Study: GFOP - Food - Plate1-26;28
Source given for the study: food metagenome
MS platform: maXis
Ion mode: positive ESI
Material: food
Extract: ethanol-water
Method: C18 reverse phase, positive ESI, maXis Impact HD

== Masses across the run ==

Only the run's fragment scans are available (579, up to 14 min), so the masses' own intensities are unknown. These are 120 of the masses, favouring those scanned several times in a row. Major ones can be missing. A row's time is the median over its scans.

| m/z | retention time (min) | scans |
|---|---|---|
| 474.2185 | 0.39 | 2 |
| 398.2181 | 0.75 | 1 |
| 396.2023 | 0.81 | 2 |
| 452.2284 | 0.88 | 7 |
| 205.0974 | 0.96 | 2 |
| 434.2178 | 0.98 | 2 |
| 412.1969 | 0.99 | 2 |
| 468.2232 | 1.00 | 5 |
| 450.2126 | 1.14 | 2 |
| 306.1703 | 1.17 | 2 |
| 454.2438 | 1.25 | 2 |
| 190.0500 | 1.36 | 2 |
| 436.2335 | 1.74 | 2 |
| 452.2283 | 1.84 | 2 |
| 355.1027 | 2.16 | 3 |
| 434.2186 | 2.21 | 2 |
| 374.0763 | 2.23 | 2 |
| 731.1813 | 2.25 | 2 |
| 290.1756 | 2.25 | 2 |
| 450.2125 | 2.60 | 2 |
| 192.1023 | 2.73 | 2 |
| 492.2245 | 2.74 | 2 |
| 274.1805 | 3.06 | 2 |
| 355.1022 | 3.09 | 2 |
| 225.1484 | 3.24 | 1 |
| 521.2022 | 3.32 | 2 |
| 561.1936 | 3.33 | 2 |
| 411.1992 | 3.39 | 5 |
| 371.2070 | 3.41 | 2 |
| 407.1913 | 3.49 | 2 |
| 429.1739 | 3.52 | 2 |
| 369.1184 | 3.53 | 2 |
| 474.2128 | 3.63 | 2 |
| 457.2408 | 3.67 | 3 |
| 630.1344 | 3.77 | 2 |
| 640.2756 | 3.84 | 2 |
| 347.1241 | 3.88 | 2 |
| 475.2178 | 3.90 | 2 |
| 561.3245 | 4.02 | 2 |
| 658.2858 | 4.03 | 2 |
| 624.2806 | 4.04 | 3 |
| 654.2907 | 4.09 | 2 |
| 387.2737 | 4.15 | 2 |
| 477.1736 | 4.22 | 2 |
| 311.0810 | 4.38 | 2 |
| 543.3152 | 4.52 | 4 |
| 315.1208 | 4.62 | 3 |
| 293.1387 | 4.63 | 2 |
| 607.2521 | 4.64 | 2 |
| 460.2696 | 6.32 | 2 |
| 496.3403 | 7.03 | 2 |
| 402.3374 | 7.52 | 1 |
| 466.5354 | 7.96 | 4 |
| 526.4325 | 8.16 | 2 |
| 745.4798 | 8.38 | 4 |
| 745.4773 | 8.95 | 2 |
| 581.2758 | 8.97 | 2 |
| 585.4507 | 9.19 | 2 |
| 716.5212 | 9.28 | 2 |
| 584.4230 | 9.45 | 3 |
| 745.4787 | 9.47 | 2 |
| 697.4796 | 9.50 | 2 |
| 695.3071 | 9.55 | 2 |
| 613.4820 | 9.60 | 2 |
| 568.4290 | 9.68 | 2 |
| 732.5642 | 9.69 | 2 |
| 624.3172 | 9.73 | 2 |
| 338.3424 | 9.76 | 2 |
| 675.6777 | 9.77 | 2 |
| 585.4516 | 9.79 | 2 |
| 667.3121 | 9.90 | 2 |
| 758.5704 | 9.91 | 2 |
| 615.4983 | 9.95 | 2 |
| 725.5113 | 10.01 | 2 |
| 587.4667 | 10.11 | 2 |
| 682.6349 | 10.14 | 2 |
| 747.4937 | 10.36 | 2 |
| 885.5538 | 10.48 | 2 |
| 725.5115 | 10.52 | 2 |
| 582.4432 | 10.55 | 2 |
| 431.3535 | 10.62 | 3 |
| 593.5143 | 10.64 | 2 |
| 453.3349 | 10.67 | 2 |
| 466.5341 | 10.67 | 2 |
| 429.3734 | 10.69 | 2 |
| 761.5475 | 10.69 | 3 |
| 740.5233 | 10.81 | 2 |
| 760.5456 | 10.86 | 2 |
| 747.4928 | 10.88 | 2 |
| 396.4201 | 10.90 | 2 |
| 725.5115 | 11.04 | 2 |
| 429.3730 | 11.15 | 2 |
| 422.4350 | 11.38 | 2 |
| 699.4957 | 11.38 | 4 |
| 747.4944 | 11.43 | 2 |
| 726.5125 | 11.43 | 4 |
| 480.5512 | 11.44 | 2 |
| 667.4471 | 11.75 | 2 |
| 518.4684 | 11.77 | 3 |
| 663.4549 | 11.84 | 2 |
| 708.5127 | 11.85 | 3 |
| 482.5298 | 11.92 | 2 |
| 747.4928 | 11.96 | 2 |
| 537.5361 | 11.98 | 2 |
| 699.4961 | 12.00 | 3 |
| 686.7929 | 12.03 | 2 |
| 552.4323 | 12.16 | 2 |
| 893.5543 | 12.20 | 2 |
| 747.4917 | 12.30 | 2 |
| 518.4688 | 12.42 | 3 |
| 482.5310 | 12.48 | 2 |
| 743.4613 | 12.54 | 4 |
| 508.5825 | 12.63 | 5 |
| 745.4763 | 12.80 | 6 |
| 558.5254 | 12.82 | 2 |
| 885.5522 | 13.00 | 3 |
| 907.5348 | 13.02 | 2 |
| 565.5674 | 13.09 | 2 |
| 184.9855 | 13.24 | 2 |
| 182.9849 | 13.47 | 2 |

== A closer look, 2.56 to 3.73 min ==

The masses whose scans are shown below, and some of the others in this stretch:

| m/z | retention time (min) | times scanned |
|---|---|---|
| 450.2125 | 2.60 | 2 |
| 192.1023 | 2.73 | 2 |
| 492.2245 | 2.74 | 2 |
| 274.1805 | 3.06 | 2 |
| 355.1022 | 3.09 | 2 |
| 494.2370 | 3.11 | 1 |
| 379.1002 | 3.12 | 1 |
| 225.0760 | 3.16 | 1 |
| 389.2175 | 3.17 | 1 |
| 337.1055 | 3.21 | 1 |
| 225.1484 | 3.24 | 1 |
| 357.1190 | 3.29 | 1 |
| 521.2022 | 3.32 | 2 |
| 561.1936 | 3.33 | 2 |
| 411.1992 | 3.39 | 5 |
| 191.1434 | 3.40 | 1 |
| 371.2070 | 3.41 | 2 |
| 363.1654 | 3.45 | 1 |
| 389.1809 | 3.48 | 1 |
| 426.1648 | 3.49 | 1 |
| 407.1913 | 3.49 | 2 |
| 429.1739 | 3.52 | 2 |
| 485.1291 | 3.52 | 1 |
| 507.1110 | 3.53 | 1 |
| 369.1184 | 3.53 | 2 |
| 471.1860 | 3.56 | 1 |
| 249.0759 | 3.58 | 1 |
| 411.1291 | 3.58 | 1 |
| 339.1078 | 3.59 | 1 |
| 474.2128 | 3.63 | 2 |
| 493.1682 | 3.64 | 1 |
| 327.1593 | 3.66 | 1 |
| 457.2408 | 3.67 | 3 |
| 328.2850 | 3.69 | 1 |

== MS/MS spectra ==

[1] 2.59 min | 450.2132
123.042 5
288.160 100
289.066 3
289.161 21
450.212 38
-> Ion C23H32NO8+, likely [M+H]+ of C23H31NO8; structure open.
Annotated peaks: 450.212 precursor | 288.160 C17H22NO3+

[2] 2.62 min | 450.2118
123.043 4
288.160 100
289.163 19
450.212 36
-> Ion C23H32NO8+, likely [M+H]+ of C23H31NO8; structure open.
Annotated peaks: 450.212 precursor | 288.160 C17H22NO3+

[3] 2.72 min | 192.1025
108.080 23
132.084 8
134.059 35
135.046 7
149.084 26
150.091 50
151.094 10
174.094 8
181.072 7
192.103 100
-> Composition C11H14NO2+; not identified further. A better scan would help confirm this.
Annotated peaks: 192.103 precursor | 150.091 C9H12NO+ | 149.084 C9H11NO+• | 134.059 C8H8NO+

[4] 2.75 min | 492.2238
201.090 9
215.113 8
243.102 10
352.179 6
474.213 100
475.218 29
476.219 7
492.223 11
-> Best ion formula, uncertain: C22H38NO9S+. A better scan would help confirm this.
Annotated peaks: 492.223 precursor | 474.213 C22H36NO8S+ | 352.179 C15H30NO6S+ | 243.102 C15H15O3+ | 201.090 C13H13O2+

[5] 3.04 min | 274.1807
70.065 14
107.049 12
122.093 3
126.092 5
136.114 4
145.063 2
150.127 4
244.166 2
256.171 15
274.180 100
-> By mass alone: 150.127 C10H16N+, 126.092 C7H12NO+, 70.065 C4H8N+. No confident formula. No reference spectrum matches.

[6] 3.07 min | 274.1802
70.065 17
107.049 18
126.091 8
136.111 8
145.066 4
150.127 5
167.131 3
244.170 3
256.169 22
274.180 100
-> Ion C17H24NO2+, likely [M+H]+ of C17H23NO2; structure open.
Annotated peaks: 274.180 precursor | 256.169 C17H22NO+ | 244.170 C16H22NO+ | 150.127 C10H16N+ | 136.111 C9H14N+ | 126.091 C7H12NO+ | 107.049 C7H7O+ | 70.065 C4H8N+

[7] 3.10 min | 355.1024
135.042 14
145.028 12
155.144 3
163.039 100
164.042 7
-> [M+H]+ of C16H18O9, probably Chlorogenic Acid, O=C(C=Cc1ccc(O)c(O)c1)OC1CC(O)(C(=O)O)CC(O)C1O. Class: Cinnamic acids and derivatives.
Possible structures for C16H18O9 [M+H]+ (probability): Chlorogenic Acid, O=C(C=Cc1ccc(O)c(O)c1)OC1CC(O)(C(=O)O)CC(O)C1O 0.73 | Cryptochlorogenic acid, O=C(C=Cc1ccc(O)c(O)c1)OC1C(O)CC(O)(C(=O)O)CC1O 0.04 | not listed 0.23
Annotated peaks: 163.039 C9H7O3+ caffeoyl acylium | 145.028 C9H5O2+

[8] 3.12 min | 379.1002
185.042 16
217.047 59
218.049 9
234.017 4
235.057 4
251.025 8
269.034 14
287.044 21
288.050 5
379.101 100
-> Ion C16H20NaO9+, likely [M+Na]+ of C16H20O9; structure open.
Annotated peaks: 379.101 precursor | 235.057 C10H12NaO5+ | 217.047 C10H10NaO4+ | 185.042 C6H10NaO5+

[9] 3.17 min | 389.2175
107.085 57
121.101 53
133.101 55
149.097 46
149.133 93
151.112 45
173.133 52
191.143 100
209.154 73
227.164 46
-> Ion C19H33O8+, likely [M+H]+ of C19H32O8; structure open. Class: Fatty Acyls.
Annotated peaks: 227.164 C13H23O3+ | 209.154 C13H21O2+ | 191.143 C13H19O+ | 173.133 C13H17+ | 151.112 C10H15O+ | 149.133 C11H17+ | 149.097 C10H13O+ | 133.101 C10H13+ | 121.101 C9H13+ | 107.085 C8H11+

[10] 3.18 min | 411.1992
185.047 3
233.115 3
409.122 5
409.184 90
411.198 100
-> Best ion formula, uncertain: C19H32NaO8+. A better scan would help confirm this.

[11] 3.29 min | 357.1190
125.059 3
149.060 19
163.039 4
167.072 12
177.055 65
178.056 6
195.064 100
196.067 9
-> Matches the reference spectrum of Gentiopicroside. Formula C16H20O9, ion [M+H]+, structure C=CC1C2=CCOC(=O)C2=COC1OC1OC(CO)C(O)C(O)C1O. Regioisomers cannot be ruled out by MS2. Class: Organic oxygen compounds > Organooxygen compounds.
Annotated peaks: 195.064 C10H11O4+ | 177.055 C10H9O3+ | 149.060 C9H9O2+

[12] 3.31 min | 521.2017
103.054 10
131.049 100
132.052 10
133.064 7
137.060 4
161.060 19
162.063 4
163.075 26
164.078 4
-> Composition C26H33O11+; not identified further.
Annotated peaks: 163.075 C10H11O2+ | 161.060 C10H9O2+ | 131.049 C9H7O+ | 103.054 C8H7+

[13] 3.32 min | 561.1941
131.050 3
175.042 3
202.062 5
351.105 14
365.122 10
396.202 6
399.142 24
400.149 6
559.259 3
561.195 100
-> [M+Na]+ of C26H34O12; a weak lead is COc1cc(C(OC2OC(CO)C(O)C(O)C2O)C(CO)Oc2ccc(C=CCO)cc2OC)ccc1O or something close to it. This ion alone may not settle the call.
Annotated peaks: 561.195 precursor | 400.149 C20H25NaO7+• | 399.142 C20H24NaO7+ | 351.105 C15H20NaO8+ | 202.062 C12H10O3+•

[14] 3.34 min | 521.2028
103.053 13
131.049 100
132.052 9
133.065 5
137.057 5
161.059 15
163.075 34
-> Composition C26H33O11+; not identified further.
Annotated peaks: 163.075 C10H11O2+ | 161.059 C10H9O2+ | 133.065 C9H9O+ | 131.049 C9H7O+ | 103.053 C8H7+

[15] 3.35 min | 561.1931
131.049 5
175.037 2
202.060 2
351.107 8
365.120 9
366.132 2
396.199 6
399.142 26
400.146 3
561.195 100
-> Ion C26H34NaO12+, likely [M+Na]+ of C26H34O12; structure open. Class: Lignan glycosides.
Possible structures for C26H34O12 [M+Na]+ (probability): Citrusin A, COc1cc(C=CCO)ccc1OC(CO)C(O)c1ccc(OC2OC(CO)C(O)C(O)C2O)c(OC)c1 0.45 | COc1cc(C(O)C(COC2OC(CO)C(O)C(O)C2O)Oc2ccc(C=CCO)cc2OC)ccc1O 0.04 | COc1ccc(C=CCO)cc1OC(CO)C(O)c1ccc(OC2OC(CO)C(O)C(O)C2O)c(OC)c1 0.03 | not listed 0.48
Annotated peaks: 561.195 precursor | 399.142 C20H24NaO7+ | 365.120 C16H22NaO8+ | 351.107 C17H19O8+ | 175.037 C8H8NaO3+ | 131.049 C9H7O+

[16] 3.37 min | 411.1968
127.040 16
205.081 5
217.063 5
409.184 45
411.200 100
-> Best ion formula, uncertain: C19H32NaO8+. A better scan would help confirm this.

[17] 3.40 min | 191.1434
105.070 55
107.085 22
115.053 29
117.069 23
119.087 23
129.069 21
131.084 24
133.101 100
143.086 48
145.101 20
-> Composition C13H19O+; not identified further.
Annotated peaks: 145.101 C11H13+ | 143.086 C11H11+ | 133.101 C10H13+ | 129.069 C10H9+ | 117.069 C9H9+ | 107.085 C8H11+ | 105.070 C8H9+

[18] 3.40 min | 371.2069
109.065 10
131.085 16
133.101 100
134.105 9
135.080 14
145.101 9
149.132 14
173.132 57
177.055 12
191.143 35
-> Ion C19H31O7+, likely [M+H]+ of C19H30O7; structure open. Class: Prenol lipids.
Annotated peaks: 191.143 C13H19O+ | 177.055 C10H9O3+ | 173.132 C13H17+ | 149.132 C11H17+ | 145.101 C11H13+ | 135.080 C9H11O+ | 133.101 C10H13+ | 131.085 C10H11+ | 109.065 C7H9O+

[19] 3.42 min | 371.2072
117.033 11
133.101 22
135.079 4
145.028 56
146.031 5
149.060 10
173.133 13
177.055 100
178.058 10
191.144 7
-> Ion C19H31O7+, likely [M+H]+ of C19H30O7; structure open. Class: Prenol lipids. A better scan would help confirm this.
Annotated peaks: 191.144 C13H19O+ | 177.055 C10H9O3+ | 173.133 C13H17+ | 149.060 C9H9O2+ | 145.028 C9H5O2+ | 133.101 C10H13+ | 117.033 C8H5O+

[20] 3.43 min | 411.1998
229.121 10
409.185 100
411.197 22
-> Best ion formula, uncertain: C19H32NaO8+.

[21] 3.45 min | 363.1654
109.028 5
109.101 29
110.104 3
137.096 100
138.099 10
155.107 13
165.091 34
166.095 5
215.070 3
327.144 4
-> Composition C16H27O9+; not identified further.
Annotated peaks: 327.144 C16H23O7+ | 165.091 C10H13O2+ | 155.107 C9H15O2+ | 137.096 C9H13O+ | 109.101 C8H13+ | 109.028 C6H5O2+

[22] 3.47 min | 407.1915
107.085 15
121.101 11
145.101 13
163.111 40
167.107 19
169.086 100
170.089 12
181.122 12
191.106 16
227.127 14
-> Ion C18H31O10+, likely [M+H]+ of C18H30O10; structure open.
Annotated peaks: 227.127 C12H19O4+ | 191.106 C12H15O2+ | 181.122 C11H17O2+ | 169.086 C9H13O3+ | 167.107 C10H15O2+ | 163.111 C11H15O+ | 145.101 C11H13+ | 121.101 C9H13+ | 107.085 C8H11+

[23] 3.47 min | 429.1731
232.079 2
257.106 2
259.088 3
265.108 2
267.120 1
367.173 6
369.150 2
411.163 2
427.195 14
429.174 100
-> Comes out with scan 22, and together they fit one molecule, C18H30O10, as [M+H]+ there and [M+Na]+ here. The ion is then C18H30NaO10+.

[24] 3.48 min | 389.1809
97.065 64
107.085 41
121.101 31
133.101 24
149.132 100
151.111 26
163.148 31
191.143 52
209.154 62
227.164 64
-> Best ion formula, uncertain: C18H29O9+.
Annotated peaks: 227.164 C13H23O3+ | 209.154 C13H21O2+ | 191.143 C13H19O+ | 163.148 C12H19+ | 151.111 C10H15O+ | 149.132 C11H17+ | 133.101 C10H13+ | 121.101 C9H13+ | 107.085 C8H11+ | 97.065 C6H9O+

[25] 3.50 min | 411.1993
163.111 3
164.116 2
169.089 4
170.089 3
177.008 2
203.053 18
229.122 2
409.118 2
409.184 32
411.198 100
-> Composition C19H32NaO8+; not identified further. A better scan would help confirm this.

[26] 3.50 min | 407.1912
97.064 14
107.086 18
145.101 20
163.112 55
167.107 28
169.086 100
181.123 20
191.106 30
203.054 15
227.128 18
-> Ion C18H31O10+, likely [M+H]+ of C18H30O10; structure open.
Annotated peaks: 227.128 C12H19O4+ | 191.106 C12H15O2+ | 181.123 C11H17O2+ | 169.086 C9H13O3+ | 167.107 C10H15O2+ | 163.112 C11H15O+ | 145.101 C11H13+ | 107.086 C8H11+ | 97.064 C6H9O+

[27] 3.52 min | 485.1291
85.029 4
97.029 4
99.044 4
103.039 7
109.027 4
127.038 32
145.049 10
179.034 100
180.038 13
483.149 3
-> Ion C21H25O13+, likely [M+H]+ of C21H24O13; structure open. Class: Coumarins and derivatives.
Possible structures for C21H24O13 [M+H]+ (probability): CC(O)(CC(=O)O)CC(=O)OCC1OC(Oc2cc3ccc(=O)oc3cc2O)C(O)C(O)C1O 0.13 | not listed 0.87
Annotated peaks: 179.034 C9H7O4+ | 145.049 C6H9O4+ | 127.038 C6H7O3+ | 103.039 C4H7O3+ | 97.029 C5H5O2+

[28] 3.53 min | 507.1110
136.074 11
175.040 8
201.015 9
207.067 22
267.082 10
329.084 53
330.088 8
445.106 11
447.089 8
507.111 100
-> Comes out with scan 27, and together they fit one molecule, C21H24O13, as [M+H]+ there and [M+Na]+ here. So this ion is probably C21H24NaO13+.
Possible structures for C21H24O13 [M+Na]+ (probability): CC(O)(CC(=O)O)CC(=O)OCC1OC(Oc2cc3ccc(=O)oc3cc2O)C(O)C(O)C1O 0.29 | not listed 0.71
Annotated peaks: 507.111 precursor | 447.089 C19H20NaO11+ | 329.084 C12H18NaO9+ | 267.082 C20H11O+ | 201.015 C9H6NaO4+

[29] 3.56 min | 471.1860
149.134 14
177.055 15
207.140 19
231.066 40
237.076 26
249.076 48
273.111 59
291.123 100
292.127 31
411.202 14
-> Best ion formula, uncertain: C22H31O11+.
Annotated peaks: 291.123 C16H19O5+ | 273.111 C16H17O4+ | 249.076 C13H13O5+ | 237.076 C12H13O5+ | 231.066 C13H11O4+ | 177.055 C10H9O3+

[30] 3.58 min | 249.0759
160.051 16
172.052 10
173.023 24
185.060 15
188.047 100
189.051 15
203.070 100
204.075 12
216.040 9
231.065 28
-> Composition C13H13O5+; not identified further.
Annotated peaks: 231.065 C13H11O4+ | 203.070 C12H11O3+ | 188.047 C11H8O3+• | 185.060 C12H9O2+ | 172.052 C11H8O2+• | 160.051 C10H8O2+•

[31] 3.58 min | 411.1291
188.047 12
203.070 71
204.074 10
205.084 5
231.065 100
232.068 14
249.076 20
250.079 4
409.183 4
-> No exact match. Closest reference: Tinnevellin glucoside, COc1cc(OC2OC(CO)C(O)C(O)C2O)cc2cc(C)c(C(C)=O)c(O)c12 ([M+H]+ 409.1493), shifted by +1.9793 (+O -CH2). Ion C19H23O10+, neutral C19H22O10. The link is tentative.
Annotated peaks: 249.076 C13H13O5+ | 231.065 C13H11O4+ | 203.070 C12H11O3+ | 188.047 C11H8O3+•

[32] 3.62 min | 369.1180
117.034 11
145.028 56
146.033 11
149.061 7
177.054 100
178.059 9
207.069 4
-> Tentatively 3-O-Feruloylquinic acid, COc1cc(C=CC(=O)OC2CC(O)(C(=O)O)CC(O)C2O)ccc1O (C17H20O9, [M+H]+). Class: Organooxygen compounds.
Possible structures for C17H20O9 [M+H]+ (probability): 3-O-Feruloylquinic acid, COc1cc(C=CC(=O)OC2CC(O)(C(=O)O)CC(O)C2O)ccc1O 0.53 | COc1ccc(C=CC(=O)OC2CC(O)(C(=O)O)CC(O)C2O)cc1O 0.08 | 4-Feruloylquinic acid, COc1cc(C=CC(=O)OC2C(O)CC(O)(C(=O)O)CC2O)ccc1O 0.04 | not listed 0.35
Annotated peaks: 177.054 C10H9O3+ | 145.028 C9H5O2+ | 117.034 C8H5O+

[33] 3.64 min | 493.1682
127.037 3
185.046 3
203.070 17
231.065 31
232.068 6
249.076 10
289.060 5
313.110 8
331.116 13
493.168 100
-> Best ion formula, uncertain: C22H30NaO11+. This ion alone may not settle the call.
Annotated peaks: 493.168 precursor | 249.076 C13H13O5+ | 231.065 C13H11O4+ | 203.070 C12H11O3+ | 127.037 C4H8NaO3+

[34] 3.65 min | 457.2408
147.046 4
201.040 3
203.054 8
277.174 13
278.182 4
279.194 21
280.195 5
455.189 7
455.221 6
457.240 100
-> Composition C21H38NaO9+; not identified further. A better scan would help confirm this.

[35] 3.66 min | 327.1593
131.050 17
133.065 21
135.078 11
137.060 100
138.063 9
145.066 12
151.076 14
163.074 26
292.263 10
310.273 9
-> Composition C20H23O4+; not identified further.
Annotated peaks: 163.074 C10H11O2+ | 151.076 C9H11O2+ | 145.066 C10H9O+ | 137.060 C8H9O2+ | 133.065 C9H9O+ | 131.050 C9H7O+

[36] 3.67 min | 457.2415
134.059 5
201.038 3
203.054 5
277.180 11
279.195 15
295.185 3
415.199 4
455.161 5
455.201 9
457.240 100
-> Composition C21H38NaO9+; not identified further. A better scan would help confirm this.

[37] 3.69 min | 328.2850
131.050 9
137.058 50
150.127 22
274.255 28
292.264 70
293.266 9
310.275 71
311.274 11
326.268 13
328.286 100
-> Composition C19H38NO3+; not identified further.
Annotated peaks: 328.286 precursor | 310.275 C19H36NO2+ | 292.264 C19H34NO+ | 150.127 C10H16N+

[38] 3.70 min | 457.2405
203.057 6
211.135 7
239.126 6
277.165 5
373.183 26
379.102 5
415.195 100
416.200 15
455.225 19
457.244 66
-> No confident formula. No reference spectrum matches.

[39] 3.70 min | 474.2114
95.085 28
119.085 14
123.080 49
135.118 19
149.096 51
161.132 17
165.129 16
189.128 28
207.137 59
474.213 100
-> By mass alone: 161.132 C12H17+, 135.118 C10H15+, 119.085 C9H11+, 95.085 C7H11+. No confident formula. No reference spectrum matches.

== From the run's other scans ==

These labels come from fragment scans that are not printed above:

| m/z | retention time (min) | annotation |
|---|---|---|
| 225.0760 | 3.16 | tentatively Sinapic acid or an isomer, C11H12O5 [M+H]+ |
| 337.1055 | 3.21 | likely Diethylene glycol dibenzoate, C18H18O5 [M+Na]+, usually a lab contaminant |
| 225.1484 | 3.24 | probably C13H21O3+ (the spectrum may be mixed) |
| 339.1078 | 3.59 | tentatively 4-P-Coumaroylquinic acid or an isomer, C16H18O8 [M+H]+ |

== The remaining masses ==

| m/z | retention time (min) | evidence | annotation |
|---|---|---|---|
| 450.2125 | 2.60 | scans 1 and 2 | probably C23H31NO8 [M+H]+ |
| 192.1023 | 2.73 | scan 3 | probably C11H14NO2+ |
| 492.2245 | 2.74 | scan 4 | tentatively C22H38NO9S+ |
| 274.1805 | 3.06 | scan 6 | probably C17H23NO2 [M+H]+ |
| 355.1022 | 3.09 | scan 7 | likely Chlorogenic Acid, C16H18O9 [M+H]+ |
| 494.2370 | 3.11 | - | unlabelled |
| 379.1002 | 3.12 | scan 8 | probably C16H20O9 [M+Na]+ |
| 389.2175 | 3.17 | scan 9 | probably C19H32O8 [M+H]+ |
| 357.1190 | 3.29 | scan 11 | putatively Gentiopicroside or an isomer, C16H20O9 [M+H]+ |
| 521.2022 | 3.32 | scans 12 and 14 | C26H33O11+ |
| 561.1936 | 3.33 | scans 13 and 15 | tentatively COc1cc(C(OC2OC(CO)C(O)C(O)C2O)C(CO)Oc2ccc(C=CCO)cc2OC)ccc1O or an isomer, C26H34O12 [M+Na]+ |
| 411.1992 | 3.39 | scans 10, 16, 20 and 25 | tentatively C19H32NaO8+ |
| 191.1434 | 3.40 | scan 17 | C13H19O+ |
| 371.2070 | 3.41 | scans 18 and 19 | probably C19H30O7 [M+H]+ |
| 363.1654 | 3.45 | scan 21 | C16H27O9+ |
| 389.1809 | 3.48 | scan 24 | tentatively C18H29O9+ |
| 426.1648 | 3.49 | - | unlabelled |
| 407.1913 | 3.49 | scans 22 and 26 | probably C18H30O10 [M+H]+ |
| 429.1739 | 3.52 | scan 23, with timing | probably [M+Na]+ of the molecule that gives 407.1913 (C18H30O10) |
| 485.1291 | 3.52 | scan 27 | probably C21H24O13 [M+H]+ |
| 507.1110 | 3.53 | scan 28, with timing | probably [M+Na]+ of the molecule that gives 485.1291 (C21H24O13) |
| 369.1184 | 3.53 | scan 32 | tentatively 3-O-Feruloylquinic acid, C17H20O9 [M+H]+ |
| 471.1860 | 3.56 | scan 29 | tentatively C22H31O11+ |
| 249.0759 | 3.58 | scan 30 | C13H13O5+ |
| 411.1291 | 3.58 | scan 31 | probably C19H22O10 [M+H]+ |
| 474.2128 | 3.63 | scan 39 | unlabelled |
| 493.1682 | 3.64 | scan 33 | tentatively C22H30NaO11+ |
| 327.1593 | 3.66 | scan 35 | C20H23O4+ |
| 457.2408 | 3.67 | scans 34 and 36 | probably C21H38NaO9+ |
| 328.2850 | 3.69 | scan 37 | C19H38NO3+ |

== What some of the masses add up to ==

- At 3.49 min, 2 masses probably come from one molecule, C18H30O10: 407.1913 [M+H]+ and 429.1739 [M+Na]+.
- At 3.52 min, 2 masses probably come from one molecule, C21H24O13: 485.1291 [M+H]+ and 507.1110 [M+Na]+.